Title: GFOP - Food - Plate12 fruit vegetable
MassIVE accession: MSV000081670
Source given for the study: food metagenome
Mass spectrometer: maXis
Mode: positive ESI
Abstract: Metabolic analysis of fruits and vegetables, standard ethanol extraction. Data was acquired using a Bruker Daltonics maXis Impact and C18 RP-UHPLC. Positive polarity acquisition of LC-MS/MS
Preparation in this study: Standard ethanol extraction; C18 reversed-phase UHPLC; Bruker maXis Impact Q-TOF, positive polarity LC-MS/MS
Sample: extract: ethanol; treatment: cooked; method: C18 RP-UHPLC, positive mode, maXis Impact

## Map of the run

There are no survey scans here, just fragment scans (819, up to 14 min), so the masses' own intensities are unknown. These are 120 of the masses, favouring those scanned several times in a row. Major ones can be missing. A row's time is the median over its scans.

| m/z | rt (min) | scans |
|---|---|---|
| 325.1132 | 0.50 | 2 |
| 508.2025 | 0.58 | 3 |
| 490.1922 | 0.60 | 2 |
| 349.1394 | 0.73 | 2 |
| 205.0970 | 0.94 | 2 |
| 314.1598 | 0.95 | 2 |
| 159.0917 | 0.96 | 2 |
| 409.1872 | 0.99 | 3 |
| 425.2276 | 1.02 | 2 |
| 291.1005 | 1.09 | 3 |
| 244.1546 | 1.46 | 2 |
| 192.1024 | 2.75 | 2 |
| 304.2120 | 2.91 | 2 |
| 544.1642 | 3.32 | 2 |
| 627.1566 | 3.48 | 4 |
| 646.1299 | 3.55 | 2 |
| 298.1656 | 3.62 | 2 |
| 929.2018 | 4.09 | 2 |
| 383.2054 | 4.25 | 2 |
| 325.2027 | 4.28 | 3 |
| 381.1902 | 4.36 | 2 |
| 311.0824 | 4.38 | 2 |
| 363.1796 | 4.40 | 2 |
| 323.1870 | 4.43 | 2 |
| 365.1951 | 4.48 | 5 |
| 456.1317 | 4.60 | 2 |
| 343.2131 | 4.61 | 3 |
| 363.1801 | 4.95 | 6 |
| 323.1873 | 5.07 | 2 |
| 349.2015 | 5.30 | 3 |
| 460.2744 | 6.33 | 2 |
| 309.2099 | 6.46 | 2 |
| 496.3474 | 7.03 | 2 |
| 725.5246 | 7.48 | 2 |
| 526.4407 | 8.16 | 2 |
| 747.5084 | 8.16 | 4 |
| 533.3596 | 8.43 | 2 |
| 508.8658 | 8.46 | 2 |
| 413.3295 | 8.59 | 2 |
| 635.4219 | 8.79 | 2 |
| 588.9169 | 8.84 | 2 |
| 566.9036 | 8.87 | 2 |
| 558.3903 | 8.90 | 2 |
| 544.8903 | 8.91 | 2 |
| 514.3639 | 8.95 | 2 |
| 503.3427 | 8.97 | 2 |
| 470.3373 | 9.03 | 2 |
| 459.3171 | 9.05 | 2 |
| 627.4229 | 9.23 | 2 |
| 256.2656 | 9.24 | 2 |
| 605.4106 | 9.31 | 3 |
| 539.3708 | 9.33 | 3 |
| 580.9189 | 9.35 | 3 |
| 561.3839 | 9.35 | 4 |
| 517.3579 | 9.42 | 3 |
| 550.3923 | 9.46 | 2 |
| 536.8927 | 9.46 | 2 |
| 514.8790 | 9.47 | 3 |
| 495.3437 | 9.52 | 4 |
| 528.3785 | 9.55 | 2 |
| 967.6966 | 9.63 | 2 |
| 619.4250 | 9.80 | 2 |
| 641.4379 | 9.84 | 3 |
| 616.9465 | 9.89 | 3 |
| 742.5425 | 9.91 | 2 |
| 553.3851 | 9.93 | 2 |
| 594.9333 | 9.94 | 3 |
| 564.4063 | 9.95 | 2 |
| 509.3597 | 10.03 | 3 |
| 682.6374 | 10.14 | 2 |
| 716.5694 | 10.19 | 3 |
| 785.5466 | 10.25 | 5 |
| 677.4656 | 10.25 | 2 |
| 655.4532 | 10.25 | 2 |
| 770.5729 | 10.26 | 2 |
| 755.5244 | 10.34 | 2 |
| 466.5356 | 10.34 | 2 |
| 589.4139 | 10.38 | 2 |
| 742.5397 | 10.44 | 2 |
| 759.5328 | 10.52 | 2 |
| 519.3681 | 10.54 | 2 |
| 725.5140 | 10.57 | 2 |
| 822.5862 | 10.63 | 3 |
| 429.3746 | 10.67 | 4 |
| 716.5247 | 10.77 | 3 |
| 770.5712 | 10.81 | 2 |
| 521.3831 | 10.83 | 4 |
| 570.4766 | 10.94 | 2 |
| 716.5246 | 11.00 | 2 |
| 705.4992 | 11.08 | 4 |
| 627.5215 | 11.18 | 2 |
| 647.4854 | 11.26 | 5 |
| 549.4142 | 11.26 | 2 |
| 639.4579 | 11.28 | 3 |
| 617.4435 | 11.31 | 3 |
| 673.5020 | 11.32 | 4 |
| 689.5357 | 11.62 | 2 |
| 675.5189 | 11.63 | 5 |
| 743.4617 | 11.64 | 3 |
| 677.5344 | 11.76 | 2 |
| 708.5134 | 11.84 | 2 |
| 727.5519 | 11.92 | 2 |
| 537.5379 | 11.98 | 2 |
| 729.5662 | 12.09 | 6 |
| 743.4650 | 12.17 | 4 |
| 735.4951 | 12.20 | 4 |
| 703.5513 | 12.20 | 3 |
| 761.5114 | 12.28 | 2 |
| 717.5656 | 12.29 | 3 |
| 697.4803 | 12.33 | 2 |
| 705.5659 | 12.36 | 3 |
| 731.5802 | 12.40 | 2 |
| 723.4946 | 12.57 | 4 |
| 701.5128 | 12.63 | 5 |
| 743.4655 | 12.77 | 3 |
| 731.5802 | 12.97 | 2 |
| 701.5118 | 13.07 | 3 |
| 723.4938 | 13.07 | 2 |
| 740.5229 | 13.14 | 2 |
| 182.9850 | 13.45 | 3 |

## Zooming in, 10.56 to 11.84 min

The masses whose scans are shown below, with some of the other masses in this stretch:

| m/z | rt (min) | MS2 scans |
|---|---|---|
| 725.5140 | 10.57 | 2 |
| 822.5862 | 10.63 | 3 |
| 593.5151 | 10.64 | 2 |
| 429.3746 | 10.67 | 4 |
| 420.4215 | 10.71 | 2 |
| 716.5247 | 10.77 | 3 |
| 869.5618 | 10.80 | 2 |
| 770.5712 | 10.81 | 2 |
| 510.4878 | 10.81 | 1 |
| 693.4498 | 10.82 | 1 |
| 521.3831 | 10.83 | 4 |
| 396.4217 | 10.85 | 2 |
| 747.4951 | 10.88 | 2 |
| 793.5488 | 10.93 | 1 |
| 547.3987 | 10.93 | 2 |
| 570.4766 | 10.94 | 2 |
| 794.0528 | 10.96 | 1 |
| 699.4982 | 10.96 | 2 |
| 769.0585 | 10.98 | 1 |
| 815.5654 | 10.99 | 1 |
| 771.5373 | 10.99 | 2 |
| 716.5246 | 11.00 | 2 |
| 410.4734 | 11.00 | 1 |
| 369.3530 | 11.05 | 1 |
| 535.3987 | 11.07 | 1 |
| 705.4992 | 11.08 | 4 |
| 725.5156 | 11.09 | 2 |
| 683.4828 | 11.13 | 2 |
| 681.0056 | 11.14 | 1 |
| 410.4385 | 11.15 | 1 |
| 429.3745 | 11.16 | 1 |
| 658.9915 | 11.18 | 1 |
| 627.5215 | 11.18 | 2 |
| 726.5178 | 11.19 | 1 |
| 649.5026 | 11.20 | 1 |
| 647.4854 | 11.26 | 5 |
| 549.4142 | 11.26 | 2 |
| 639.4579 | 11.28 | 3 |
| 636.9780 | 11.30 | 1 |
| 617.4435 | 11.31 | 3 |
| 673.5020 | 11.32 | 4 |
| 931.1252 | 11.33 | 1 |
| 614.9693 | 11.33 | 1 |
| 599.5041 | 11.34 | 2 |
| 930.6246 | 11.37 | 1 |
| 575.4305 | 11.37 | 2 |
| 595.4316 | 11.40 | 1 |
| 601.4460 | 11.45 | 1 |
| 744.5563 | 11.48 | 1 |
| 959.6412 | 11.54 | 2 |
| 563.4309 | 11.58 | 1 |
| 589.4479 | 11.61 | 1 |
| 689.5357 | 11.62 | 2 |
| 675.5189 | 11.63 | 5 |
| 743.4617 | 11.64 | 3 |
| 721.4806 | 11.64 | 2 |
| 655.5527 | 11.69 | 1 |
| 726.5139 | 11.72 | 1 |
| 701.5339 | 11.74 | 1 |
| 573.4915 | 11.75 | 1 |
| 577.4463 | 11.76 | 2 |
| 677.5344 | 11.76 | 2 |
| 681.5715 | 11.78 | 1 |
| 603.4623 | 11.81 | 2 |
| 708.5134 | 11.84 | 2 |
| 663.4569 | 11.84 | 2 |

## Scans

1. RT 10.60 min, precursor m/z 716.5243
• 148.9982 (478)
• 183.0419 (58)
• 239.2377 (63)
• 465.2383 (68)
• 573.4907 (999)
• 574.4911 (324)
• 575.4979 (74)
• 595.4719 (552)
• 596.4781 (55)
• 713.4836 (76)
Tentatively CCC=CCC=CCC=CCCCCCCCC(=O)OC(COC(=O)CCCCCCCCCCCCCCC)COP(=O)(O)OCC or a related isomer (C39H71O8P, [M+NH4]+). Confidence 0.66.
Peaks: m/z 183.0419 C5H12O5P+ | m/z 239.2377 C16H31O+ | m/z 573.4907 C37H65O4+ | m/z 595.4719 C32H68O7P+

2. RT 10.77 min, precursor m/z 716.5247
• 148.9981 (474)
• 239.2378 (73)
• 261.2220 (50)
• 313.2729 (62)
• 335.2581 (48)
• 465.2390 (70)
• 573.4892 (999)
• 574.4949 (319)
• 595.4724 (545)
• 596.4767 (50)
Best ion formula, uncertain: C39H75NO8P+. Confidence 0.76.
Peaks: m/z 239.2378 C16H31O+ | m/z 261.2220 C18H29O+ | m/z 313.2729 C19H37O3+ | m/z 335.2581 C21H35O3+ | m/z 573.4892 C37H65O4+

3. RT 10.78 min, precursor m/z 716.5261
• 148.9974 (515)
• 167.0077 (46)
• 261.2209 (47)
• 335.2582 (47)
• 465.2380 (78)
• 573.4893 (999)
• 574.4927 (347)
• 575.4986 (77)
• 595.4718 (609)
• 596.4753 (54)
Best ion formula, uncertain: C39H75NO8P+. Confidence 0.76.
Peaks: m/z 261.2209 C18H29O+ | m/z 335.2582 C21H35O3+ | m/z 573.4893 C37H65O4+ | m/z 595.4718 C32H68O7P+

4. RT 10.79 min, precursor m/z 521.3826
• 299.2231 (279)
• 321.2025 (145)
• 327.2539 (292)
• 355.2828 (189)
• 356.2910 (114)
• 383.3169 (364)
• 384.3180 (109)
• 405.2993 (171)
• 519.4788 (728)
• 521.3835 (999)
Ion formula C29H54NaO6+; adduct and structure open. Confidence 0.99.
Peaks: m/z 299.2231 C17H31O4+ | m/z 321.2025 C17H30NaO4+ | m/z 327.2539 C19H35O4+ | m/z 383.3169 C23H43O4+ | m/z 405.2993 C23H42NaO4+ | m/z 521.3835 C29H54NaO6+ (precursor)

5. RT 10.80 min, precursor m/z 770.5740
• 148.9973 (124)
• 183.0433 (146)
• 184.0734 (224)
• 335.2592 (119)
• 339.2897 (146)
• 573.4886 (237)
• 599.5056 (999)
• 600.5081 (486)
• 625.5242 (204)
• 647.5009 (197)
Best ion formula, uncertain: C43H81NO8P+.
Peaks: m/z 183.0433 C12H7O2+ | m/z 184.0734 C5H15NO4P+ | m/z 335.2592 C21H35O3+ | m/z 339.2897 C21H39O3+ | m/z 573.4886 C37H65O4+ | m/z 599.5056 C39H67O4+ | m/z 647.5009 C36H72O7P+

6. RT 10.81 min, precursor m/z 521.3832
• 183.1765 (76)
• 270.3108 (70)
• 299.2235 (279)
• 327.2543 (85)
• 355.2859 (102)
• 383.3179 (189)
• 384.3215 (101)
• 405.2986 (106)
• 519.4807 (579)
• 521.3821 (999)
Ion formula C29H54NaO6+; adduct and structure open. Confidence 0.99.
Peaks: m/z 299.2235 C17H31O4+ | m/z 327.2543 C19H35O4+ | m/z 355.2859 C21H39O4+ | m/z 383.3179 C23H43O4+ | m/z 405.2986 C23H42NaO4+ | m/z 521.3821 C29H54NaO6+ (precursor)

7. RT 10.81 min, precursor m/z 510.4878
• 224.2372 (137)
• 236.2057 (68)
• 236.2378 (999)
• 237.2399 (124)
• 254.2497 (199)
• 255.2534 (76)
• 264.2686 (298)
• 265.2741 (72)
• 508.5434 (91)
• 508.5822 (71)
Tentative formulas, best first: C32H64NO3+, score 0.64. Assuming C32H64NO3+: assigned product ions: 264.2686 C18H34N+, 236.2378 C16H30N+, 224.2372 C15H30N+. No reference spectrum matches.

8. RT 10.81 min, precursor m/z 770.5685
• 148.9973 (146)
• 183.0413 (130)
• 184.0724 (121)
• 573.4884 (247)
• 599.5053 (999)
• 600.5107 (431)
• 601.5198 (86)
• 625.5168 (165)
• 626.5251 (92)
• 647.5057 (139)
Best ion formula, uncertain: C43H81NO8P+.
Peaks: m/z 183.0413 C5H12O5P+ | m/z 184.0724 C5H15NO4P+ | m/z 573.4884 C37H65O4+ | m/z 599.5053 C39H67O4+ | m/z 601.5198 C39H69O4+ | m/z 626.5251 C37H73NO4P+ | m/z 647.5057 C39H70NO4P+•

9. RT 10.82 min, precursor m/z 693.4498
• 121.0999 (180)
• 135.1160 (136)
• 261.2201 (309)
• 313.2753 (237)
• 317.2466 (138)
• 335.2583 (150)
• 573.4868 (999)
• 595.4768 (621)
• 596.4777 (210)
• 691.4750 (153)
Formula: undetermined. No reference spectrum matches.

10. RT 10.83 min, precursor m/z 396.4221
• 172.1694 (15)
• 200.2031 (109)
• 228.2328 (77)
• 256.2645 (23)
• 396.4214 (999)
Ion formula C26H54NO+; adduct and structure open. Confidence 0.99.
Peaks: m/z 172.1694 C10H22NO+ | m/z 228.2328 C14H30NO+ | m/z 256.2645 C16H34NO+ | m/z 396.4214 C26H54NO+ (precursor)

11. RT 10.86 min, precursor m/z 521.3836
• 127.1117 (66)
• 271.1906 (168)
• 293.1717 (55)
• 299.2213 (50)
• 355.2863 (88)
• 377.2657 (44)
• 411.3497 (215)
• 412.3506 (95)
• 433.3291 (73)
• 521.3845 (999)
Ion formula C29H54NaO6+; adduct and structure open. Confidence 0.99.
Peaks: m/z 127.1117 C8H15O+ | m/z 271.1906 C15H27O4+ | m/z 293.1717 C15H26NaO4+ | m/z 299.2213 C17H31O4+ | m/z 355.2863 C21H39O4+ | m/z 377.2657 C21H38NaO4+ | m/z 521.3845 C29H54NaO6+ (precursor)

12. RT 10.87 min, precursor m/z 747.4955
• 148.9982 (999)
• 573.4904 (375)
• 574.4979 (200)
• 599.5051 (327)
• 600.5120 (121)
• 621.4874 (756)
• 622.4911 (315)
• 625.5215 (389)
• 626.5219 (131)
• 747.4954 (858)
Likely CCCCCC=CCC=CCCCCCCCC(=O)OCC(COP(=O)(O)OCC)OC(=O)CCCCCCCC=CCC=CCCCCC or a close isomer (C41H73O8P, [M+Na]+). Confidence 0.89. Likely class: Glycerophospholipids.
Peaks: m/z 148.9982 C2H7NaO4P+ | m/z 573.4904 C37H65O4+ | m/z 574.4979 C37H66O4+• | m/z 599.5051 C39H67O4+ | m/z 626.5219 C39H71NaO4+• | m/z 747.4954 C41H73NaO8P+ (precursor)
Ranked candidates for C41H73O8P [M+Na]+: CCCCCC=CCC=CCCCCCCCC(=O)OCC(COP(=O)(O)OCC)OC(=O)CCCCCCCC=CCC=CCCCCC 0.34 | CCCCCC=CCC=CCC=CCC=CCCCC(=O)OC(COC(=O)CCCCCCCCCCCCCCC)COP(=O)(O)OCC 0.12 | CCC=CCC=CCC=CCC=CCCC(=O)OC(COC(=O)CCCCCCCCCCCCCCCCCCC)COP(=O)(O)OCC 0.06 | something else 0.48

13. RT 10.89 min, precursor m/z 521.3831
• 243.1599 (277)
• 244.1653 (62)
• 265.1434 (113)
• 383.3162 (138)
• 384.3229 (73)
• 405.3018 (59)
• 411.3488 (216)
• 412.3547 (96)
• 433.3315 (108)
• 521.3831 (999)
Best ion formula, uncertain: C29H54NaO6+.
Peaks: m/z 243.1599 C13H23O4+ | m/z 265.1434 C15H21O4+ | m/z 383.3162 C23H43O4+ | m/z 411.3488 C25H47O4+ | m/z 521.3831 C29H54NaO6+ (precursor)

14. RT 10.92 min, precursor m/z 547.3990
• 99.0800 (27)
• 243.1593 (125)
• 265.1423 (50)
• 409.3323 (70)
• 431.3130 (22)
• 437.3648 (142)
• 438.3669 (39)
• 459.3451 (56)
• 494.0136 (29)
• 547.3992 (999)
Best ion formula, uncertain: C31H56NaO6+.
Peaks: m/z 99.0800 C6H11O+ | m/z 243.1593 C13H23O4+ | m/z 409.3323 C25H45O4+ | m/z 431.3130 C25H44NaO4+ | m/z 437.3648 C27H49O4+ | m/z 547.3992 C31H56NaO6+ (precursor)

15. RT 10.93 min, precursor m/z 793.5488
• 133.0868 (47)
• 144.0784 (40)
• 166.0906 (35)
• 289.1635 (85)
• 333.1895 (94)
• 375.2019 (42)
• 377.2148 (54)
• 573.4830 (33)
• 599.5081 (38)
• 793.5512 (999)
Low-mass fragments fit 133.0868 C6H13O3+. Formula: undetermined. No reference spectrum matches.

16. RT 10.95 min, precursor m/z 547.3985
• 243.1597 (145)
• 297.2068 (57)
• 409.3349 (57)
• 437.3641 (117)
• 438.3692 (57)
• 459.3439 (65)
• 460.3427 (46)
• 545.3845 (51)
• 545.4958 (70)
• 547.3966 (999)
Best ion formula, uncertain: C31H56NaO6+.
Peaks: m/z 243.1597 C13H23O4+ | m/z 297.2068 C17H29O4+ | m/z 437.3641 C27H49O4+ | m/z 547.3966 C31H56NaO6+ (precursor)

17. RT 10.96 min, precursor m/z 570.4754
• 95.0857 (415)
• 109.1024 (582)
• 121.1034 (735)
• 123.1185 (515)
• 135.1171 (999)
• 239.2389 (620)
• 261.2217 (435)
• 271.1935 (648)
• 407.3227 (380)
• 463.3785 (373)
Low-mass fragments fit 135.1171 C10H15+, 95.0857 C7H11+. Formula: undetermined. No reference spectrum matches.

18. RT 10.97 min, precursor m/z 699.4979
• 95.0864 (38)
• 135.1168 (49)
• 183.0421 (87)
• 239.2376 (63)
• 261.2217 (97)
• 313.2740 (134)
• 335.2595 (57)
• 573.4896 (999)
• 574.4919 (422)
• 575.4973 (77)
Tentatively CCC=CCC=CCC=CCCCCCCCC(=O)OC(COC(=O)CCCCCCCCCCCCCCC)COP(=O)(O)OCC or a related isomer (C39H71O8P, [M+H]+). Confidence 0.68. Likely class: Glycerophospholipids.
Peaks: m/z 135.1168 C10H15+ | m/z 183.0421 C5H12O5P+ | m/z 239.2376 C16H31O+ | m/z 261.2217 C18H29O+ | m/z 313.2740 C19H37O3+ | m/z 335.2595 C21H35O3+ | m/z 573.4896 C37H65O4+

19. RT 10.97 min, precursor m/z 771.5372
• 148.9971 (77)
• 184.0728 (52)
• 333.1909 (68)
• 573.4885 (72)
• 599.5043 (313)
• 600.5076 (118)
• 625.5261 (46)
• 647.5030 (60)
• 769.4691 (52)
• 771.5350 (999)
Formula: undetermined. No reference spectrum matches.

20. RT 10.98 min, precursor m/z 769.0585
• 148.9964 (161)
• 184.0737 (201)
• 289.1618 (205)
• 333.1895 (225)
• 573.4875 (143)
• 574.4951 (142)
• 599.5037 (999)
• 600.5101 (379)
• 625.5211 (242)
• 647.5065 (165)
Formula: undetermined. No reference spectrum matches.

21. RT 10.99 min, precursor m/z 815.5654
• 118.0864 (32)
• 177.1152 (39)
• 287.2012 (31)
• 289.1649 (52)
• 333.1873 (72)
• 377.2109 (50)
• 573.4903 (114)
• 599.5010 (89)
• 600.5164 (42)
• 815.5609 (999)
Low-mass fragments fit 118.0864 C5H12NO2+. Formula: undetermined. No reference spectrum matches.

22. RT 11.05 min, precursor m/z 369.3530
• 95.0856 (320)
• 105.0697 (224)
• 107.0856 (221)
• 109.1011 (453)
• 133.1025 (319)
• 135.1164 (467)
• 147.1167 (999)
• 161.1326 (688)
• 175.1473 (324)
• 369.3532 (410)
Ion formula C27H45+; adduct and structure open. Confidence 1.00.
Peaks: m/z 95.0856 C7H11+ | m/z 105.0697 C8H9+ | m/z 107.0856 C8H11+ | m/z 109.1011 C8H13+ | m/z 135.1164 C10H15+ | m/z 147.1167 C11H15+ | m/z 161.1326 C12H17+ | m/z 175.1473 C13H19+ | m/z 369.3532 C27H45+ (precursor)

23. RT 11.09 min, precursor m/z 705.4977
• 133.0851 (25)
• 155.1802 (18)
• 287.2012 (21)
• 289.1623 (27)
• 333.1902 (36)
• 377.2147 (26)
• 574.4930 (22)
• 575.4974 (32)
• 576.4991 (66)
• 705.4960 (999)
Low-mass fragments fit 155.1802 C11H23+. Formula: undetermined. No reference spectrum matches.

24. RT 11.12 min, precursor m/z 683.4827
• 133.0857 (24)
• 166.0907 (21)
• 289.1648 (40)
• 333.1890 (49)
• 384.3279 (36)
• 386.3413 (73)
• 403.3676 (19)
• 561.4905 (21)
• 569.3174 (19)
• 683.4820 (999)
Formula: undetermined. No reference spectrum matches.

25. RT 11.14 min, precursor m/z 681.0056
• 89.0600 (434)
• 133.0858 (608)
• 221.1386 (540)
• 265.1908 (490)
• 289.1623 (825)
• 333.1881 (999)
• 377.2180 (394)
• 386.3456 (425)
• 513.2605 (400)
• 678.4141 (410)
Low-mass fragments fit 89.0600 C4H9O2+. Formula: undetermined. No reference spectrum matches.

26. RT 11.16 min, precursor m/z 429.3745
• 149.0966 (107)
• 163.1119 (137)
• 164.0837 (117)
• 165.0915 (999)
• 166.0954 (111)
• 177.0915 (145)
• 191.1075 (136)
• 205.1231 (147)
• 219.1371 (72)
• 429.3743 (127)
C29H49O2+; most likely C29H48O2 as [M+H]+. No structure assigned. Confidence 0.74.
Peaks: m/z 149.0966 C10H13O+ | m/z 163.1119 C11H15O+ | m/z 164.0837 C10H12O2+• | m/z 165.0915 C10H13O2+ | m/z 177.0915 C11H13O2+ | m/z 191.1075 C12H15O2+ | m/z 205.1231 C13H17O2+ | m/z 219.1371 C14H19O2+ | m/z 429.3743 C29H49O2+ (precursor)

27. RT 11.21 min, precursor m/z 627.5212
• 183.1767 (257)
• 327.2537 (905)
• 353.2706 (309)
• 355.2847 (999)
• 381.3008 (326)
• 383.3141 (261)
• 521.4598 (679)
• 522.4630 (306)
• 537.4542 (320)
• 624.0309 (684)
Formula: undetermined. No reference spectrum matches.

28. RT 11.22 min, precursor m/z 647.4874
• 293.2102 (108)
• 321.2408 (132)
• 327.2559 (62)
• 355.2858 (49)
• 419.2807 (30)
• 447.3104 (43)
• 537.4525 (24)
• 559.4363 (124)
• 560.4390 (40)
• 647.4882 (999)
Formula: undetermined. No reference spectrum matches.

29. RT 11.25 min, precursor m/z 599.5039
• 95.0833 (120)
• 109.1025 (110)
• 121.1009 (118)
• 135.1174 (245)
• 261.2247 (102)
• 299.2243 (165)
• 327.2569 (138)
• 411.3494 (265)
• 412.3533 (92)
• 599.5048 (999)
Best ion formula, uncertain: C39H67O4+.

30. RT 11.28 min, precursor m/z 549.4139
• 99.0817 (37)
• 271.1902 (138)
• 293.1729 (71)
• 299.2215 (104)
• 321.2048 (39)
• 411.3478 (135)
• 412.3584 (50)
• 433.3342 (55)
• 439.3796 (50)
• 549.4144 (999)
Best ion formula, uncertain: C31H58NaO6+.
Peaks: m/z 271.1902 C15H27O4+ | m/z 299.2215 C17H31O4+ | m/z 321.2048 C17H30NaO4+ | m/z 411.3478 C25H47O4+ | m/z 439.3796 C27H51O4+ | m/z 549.4144 C31H58NaO6+ (precursor)

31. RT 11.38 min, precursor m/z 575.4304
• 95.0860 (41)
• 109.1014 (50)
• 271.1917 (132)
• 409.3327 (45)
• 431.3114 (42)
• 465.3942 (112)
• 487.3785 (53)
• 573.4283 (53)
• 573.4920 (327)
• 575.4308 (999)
Low-mass fragments fit 109.1014 C8H13+, 95.0860 C7H11+. Formula: undetermined. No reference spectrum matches.

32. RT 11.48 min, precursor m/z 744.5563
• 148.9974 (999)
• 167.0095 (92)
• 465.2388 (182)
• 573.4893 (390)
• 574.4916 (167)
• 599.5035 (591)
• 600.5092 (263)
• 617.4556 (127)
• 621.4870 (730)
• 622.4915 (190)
Best ion formula, uncertain: C41H79NO8P+. Another ion of the same compound would help confirm this. Confidence 0.59.
Peaks: m/z 167.0095 C4H8O5P+ | m/z 573.4893 C37H65O4+ | m/z 599.5035 C39H67O4+ | m/z 617.4556 C34H66O7P+ | m/z 621.4870 C34H70O7P+

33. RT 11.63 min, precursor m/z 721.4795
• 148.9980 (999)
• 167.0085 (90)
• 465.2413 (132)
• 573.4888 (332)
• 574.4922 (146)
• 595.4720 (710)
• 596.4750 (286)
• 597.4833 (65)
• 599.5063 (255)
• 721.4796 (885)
C39H71NaO8P+; most likely C39H71O8P as [M+Na]+. No structure assigned. Confidence 0.98. Likely class: Glycerophospholipids.
Peaks: m/z 148.9980 C2H7NaO4P+ | m/z 167.0085 C2H9NaO5P+ | m/z 597.4833 C37H66NaO4+ | m/z 721.4796 C39H71NaO8P+ (precursor)

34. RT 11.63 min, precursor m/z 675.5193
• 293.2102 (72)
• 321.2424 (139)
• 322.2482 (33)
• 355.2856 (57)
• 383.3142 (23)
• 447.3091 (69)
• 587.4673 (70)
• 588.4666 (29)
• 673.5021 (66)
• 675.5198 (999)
Best ion formula, uncertain: C39H72NaO7+.
Peaks: m/z 321.2424 C20H33O3+ | m/z 355.2856 C21H39O4+ | m/z 447.3091 C25H44NaO5+ | m/z 675.5198 C39H72NaO7+ (precursor)

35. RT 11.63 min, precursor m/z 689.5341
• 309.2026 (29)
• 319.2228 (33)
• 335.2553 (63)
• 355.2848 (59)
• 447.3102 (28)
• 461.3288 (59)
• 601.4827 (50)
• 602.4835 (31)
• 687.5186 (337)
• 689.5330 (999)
Best ion formula, uncertain: C40H74NaO7+.

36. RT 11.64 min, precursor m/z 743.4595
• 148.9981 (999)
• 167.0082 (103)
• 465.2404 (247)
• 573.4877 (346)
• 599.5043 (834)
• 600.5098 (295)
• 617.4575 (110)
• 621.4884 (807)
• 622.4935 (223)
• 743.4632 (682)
Tentative formulas, best first: C41H69NaO8P+, score 0.17. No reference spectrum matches.

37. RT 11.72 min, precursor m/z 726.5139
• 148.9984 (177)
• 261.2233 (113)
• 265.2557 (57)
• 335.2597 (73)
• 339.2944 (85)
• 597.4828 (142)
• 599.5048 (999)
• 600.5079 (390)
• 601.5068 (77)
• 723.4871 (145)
Best ion formula, uncertain: C41H74O8P+. What was isolated is the M+1 isotope of that ion. Confidence 0.72.

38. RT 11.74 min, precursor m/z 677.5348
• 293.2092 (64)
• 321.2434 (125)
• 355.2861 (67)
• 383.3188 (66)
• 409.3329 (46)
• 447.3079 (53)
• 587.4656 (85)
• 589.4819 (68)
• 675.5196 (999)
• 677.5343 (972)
Best ion formula, uncertain: C39H74NaO7+.

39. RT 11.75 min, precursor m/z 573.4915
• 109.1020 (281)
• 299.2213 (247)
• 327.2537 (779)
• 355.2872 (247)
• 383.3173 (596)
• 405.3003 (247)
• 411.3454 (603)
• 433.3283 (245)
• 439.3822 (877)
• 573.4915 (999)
Low-mass fragments fit 109.1020 C8H13+. Formula: undetermined. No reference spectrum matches.

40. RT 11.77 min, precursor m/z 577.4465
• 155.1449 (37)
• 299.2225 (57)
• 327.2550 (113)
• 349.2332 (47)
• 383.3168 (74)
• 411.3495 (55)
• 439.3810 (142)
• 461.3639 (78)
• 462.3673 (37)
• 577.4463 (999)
Best ion formula, uncertain: C33H62NaO6+.
Peaks: m/z 299.2225 C17H31O4+ | m/z 327.2550 C19H35O4+ | m/z 349.2332 C19H34NaO4+ | m/z 383.3168 C23H43O4+ | m/z 411.3495 C25H47O4+ | m/z 439.3810 C27H51O4+ | m/z 577.4463 C33H62NaO6+ (precursor)

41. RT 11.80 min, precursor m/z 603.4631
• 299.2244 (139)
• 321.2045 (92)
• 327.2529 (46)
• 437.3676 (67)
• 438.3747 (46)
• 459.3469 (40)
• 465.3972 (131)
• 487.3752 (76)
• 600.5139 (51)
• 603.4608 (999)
Ion formula C35H64NaO6+; adduct and structure open.

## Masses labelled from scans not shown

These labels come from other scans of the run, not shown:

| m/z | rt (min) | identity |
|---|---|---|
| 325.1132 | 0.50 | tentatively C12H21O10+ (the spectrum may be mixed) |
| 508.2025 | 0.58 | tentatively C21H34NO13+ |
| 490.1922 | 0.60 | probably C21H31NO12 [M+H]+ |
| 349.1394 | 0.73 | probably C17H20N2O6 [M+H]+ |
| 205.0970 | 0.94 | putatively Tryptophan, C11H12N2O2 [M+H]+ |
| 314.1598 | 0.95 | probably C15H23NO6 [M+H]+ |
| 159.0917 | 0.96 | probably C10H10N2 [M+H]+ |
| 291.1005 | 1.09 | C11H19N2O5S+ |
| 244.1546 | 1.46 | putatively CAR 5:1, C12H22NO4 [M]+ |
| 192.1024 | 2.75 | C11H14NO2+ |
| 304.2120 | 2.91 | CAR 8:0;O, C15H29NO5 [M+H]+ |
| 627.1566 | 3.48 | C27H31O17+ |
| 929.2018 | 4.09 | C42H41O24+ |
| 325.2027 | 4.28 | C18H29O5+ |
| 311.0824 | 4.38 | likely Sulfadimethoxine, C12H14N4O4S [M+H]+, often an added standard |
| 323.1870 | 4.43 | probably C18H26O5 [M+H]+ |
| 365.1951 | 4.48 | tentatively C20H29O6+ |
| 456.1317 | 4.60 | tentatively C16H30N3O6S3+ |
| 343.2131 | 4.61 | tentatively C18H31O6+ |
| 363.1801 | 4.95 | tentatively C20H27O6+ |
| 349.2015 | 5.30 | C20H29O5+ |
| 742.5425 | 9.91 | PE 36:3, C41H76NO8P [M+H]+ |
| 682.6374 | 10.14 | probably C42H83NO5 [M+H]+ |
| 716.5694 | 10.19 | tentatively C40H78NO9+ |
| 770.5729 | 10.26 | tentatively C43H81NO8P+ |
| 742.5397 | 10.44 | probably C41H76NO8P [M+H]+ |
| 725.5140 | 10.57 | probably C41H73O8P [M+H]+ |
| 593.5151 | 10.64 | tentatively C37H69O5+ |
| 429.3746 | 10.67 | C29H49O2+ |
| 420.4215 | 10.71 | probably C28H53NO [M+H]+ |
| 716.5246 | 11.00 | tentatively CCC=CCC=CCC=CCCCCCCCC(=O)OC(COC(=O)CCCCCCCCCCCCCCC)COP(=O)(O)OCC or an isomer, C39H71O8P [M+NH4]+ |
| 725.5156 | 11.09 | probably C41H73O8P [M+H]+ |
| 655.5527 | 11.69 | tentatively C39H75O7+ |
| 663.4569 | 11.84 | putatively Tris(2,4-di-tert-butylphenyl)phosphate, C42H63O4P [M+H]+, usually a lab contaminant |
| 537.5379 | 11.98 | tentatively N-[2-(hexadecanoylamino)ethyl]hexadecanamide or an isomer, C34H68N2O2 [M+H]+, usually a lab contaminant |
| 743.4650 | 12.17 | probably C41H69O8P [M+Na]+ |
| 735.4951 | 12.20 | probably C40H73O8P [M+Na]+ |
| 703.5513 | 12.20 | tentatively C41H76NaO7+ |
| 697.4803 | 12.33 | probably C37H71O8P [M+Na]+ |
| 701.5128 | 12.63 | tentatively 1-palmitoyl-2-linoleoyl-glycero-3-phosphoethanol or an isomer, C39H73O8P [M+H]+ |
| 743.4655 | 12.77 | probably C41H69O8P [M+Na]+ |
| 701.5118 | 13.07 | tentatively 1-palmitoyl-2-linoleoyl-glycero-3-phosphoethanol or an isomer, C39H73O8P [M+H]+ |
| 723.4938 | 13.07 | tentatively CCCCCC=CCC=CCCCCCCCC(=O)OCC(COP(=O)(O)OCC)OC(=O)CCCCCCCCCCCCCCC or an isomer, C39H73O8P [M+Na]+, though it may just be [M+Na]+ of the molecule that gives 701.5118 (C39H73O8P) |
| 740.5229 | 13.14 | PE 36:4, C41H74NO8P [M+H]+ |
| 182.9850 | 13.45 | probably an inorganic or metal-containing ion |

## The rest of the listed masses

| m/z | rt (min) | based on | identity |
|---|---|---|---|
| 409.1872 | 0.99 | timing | probably [2M+H]+ of the molecule that gives 205.0970 (putatively Tryptophan) |
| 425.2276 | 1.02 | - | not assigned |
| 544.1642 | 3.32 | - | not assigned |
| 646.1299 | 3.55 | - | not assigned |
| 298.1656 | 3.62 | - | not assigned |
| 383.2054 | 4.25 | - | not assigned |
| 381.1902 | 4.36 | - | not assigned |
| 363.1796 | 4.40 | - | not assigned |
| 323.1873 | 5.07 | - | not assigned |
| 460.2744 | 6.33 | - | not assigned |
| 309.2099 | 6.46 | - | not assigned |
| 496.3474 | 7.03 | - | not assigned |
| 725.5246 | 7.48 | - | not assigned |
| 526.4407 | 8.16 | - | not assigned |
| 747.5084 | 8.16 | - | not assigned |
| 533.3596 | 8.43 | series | probably a PEG-type polymer or detergent, one of a series 44.026 Da apart in neutral mass |
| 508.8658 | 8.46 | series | probably a PEG-type polymer or detergent, one of a series 44.026 Da apart in neutral mass |
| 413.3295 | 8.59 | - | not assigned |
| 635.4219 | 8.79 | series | probably a PEG-type polymer or detergent, one of a series 44.026 Da apart in neutral mass |
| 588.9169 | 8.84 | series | probably a PEG-type polymer or detergent, one of a series 44.026 Da apart in neutral mass |
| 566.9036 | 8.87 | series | probably a PEG-type polymer or detergent, one of a series 44.026 Da apart in neutral mass |
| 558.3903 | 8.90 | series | probably a PEG-type polymer or detergent, one of a series 44.026 Da apart in neutral mass |
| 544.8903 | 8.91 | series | probably a PEG-type polymer or detergent, one of a series 44.026 Da apart in neutral mass |
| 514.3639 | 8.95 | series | probably a PEG-type polymer or detergent, one of a series 44.026 Da apart in neutral mass |
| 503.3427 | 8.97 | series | probably a PEG-type polymer or detergent, one of a series 44.026 Da apart in neutral mass |
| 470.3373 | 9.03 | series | probably a PEG-type polymer or detergent, one of a series 44.026 Da apart in neutral mass |
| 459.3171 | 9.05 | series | probably a PEG-type polymer or detergent, one of a series 44.026 Da apart in neutral mass |
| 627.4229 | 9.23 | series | probably a PEG-type polymer or detergent, one of a series 44.026 Da apart in neutral mass |
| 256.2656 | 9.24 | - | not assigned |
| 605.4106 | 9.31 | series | probably a PEG-type polymer or detergent, one of a series 44.026 Da apart in neutral mass |
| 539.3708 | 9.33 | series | probably a PEG-type polymer or detergent, one of a series 44.026 Da apart in neutral mass |
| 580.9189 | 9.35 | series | probably a PEG-type polymer or detergent, one of a series 44.026 Da apart in neutral mass |
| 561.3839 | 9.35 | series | probably a PEG-type polymer or detergent, one of a series 44.026 Da apart in neutral mass |
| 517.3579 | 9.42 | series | probably a PEG-type polymer or detergent, one of a series 44.026 Da apart in neutral mass |
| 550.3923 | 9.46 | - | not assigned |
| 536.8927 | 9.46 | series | probably a PEG-type polymer or detergent, one of a series 44.026 Da apart in neutral mass |
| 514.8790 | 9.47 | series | probably a PEG-type polymer or detergent, one of a series 44.026 Da apart in neutral mass |
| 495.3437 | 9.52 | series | probably a PEG-type polymer or detergent, one of a series 44.026 Da apart in neutral mass |
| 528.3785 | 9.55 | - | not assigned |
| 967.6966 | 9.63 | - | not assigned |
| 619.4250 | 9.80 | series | probably a PEG-type polymer or detergent, one of a series 44.026 Da apart in neutral mass |
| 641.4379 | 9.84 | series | probably a PEG-type polymer or detergent, one of a series 44.026 Da apart in neutral mass |
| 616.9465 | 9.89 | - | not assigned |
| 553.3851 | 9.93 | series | probably a PEG-type polymer or detergent, one of a series 44.026 Da apart in neutral mass |
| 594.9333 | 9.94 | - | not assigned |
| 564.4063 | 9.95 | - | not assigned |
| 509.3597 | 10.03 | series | probably a PEG-type polymer or detergent, one of a series 44.026 Da apart in neutral mass |
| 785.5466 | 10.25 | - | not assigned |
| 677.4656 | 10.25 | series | probably a PEG-type polymer or detergent, one of a series 44.026 Da apart in neutral mass |
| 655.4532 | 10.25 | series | probably a PEG-type polymer or detergent, one of a series 44.026 Da apart in neutral mass |
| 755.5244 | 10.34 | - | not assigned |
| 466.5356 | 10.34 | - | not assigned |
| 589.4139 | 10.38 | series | probably a PEG-type polymer or detergent, one of a series 44.026 Da apart in neutral mass |
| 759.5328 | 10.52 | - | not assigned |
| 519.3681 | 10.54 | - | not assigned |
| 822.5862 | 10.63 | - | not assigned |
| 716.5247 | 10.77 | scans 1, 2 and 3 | tentatively CCC=CCC=CCC=CCCCCCCCC(=O)OC(COC(=O)CCCCCCCCCCCCCCC)COP(=O)(O)OCC or an isomer, C39H71O8P [M+NH4]+ |
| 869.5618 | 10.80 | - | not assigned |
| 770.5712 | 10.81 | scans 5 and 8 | tentatively C43H81NO8P+ |
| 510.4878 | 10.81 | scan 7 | not assigned |
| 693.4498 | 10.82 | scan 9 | not assigned |
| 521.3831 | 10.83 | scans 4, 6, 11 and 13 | C29H54NaO6+ |
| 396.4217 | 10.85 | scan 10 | C26H54NO+ |
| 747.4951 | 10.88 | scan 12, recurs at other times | likely CCCCCC=CCC=CCCCCCCCC(=O)OCC(COP(=O)(O)OCC)OC(=O)CCCCCCCC=CCC=CCCCCC or an isomer, C41H73O8P [M+Na]+ (perhaps background, or a peak's tail) |
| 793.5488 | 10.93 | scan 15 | not assigned |
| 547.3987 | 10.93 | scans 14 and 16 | tentatively C31H56NaO6+ |
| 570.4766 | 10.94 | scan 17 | not assigned |
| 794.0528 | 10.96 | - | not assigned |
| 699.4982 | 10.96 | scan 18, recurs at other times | tentatively CCC=CCC=CCC=CCCCCCCCC(=O)OC(COC(=O)CCCCCCCCCCCCCCC)COP(=O)(O)OCC or an isomer, C39H71O8P [M+H]+ (perhaps background, or a peak's tail) |
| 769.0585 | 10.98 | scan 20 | not assigned |
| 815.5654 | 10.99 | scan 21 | not assigned |
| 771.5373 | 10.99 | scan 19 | not assigned |
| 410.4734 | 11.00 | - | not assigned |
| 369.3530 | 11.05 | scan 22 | C27H45+ |
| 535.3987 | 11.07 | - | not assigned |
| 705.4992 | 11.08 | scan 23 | not assigned |
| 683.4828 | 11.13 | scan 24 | not assigned |
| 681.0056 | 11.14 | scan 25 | not assigned |
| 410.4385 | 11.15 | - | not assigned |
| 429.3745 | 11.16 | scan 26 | probably C29H48O2 [M+H]+ |
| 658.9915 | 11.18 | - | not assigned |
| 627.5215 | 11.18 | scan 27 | not assigned |
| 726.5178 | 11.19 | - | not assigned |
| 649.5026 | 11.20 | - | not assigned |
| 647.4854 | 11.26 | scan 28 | not assigned |
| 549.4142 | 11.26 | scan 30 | tentatively C31H58NaO6+ |
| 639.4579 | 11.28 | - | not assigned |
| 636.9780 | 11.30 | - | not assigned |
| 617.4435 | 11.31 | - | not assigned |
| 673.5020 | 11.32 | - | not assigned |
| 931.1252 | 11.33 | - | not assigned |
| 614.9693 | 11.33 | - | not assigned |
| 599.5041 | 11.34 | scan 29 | tentatively C39H67O4+ |
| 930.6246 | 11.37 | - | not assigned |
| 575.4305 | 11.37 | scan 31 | not assigned |
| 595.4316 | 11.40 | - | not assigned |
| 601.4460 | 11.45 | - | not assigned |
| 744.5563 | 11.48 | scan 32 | tentatively C41H79NO8P+ |
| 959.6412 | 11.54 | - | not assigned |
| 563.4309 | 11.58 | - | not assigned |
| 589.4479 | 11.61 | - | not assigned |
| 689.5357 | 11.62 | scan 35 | tentatively C40H74NaO7+ |
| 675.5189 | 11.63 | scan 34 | tentatively C39H72NaO7+ |
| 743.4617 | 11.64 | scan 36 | not assigned |
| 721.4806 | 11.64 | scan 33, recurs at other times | probably C39H71O8P [M+Na]+ (perhaps background, or a peak's tail) |
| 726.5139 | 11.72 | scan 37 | perhaps an isotope peak of C41H74O8P+ |
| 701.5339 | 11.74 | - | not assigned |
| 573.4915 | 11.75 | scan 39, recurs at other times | not assigned (perhaps background, or a peak's tail) |
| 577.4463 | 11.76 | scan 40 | tentatively C33H62NaO6+ |
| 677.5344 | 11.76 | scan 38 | tentatively C39H74NaO7+ |
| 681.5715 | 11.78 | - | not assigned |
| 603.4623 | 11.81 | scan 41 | probably C35H64NaO6+ |
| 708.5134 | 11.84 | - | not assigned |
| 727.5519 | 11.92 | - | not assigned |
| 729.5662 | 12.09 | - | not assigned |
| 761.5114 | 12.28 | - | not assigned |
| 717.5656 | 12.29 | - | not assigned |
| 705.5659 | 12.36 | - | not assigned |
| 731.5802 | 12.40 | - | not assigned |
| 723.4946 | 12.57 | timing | probably [M+Na]+ of the molecule that gives 701.5128 (C39H73O8P) |
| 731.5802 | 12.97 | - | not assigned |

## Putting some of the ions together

- At 0.94 min, 2 masses probably come from one molecule, putatively Tryptophan (C11H12N2O2): 205.0970 [M+H]+ and 409.1872 [2M+H]+.
- At 12.63 min, 2 masses probably come from one molecule, tentatively 1-palmitoyl-2-linoleoyl-glycero-3-phosphoethanol or an isomer (C39H73O8P): 701.5128 [M+H]+ and 723.4946 [M+Na]+.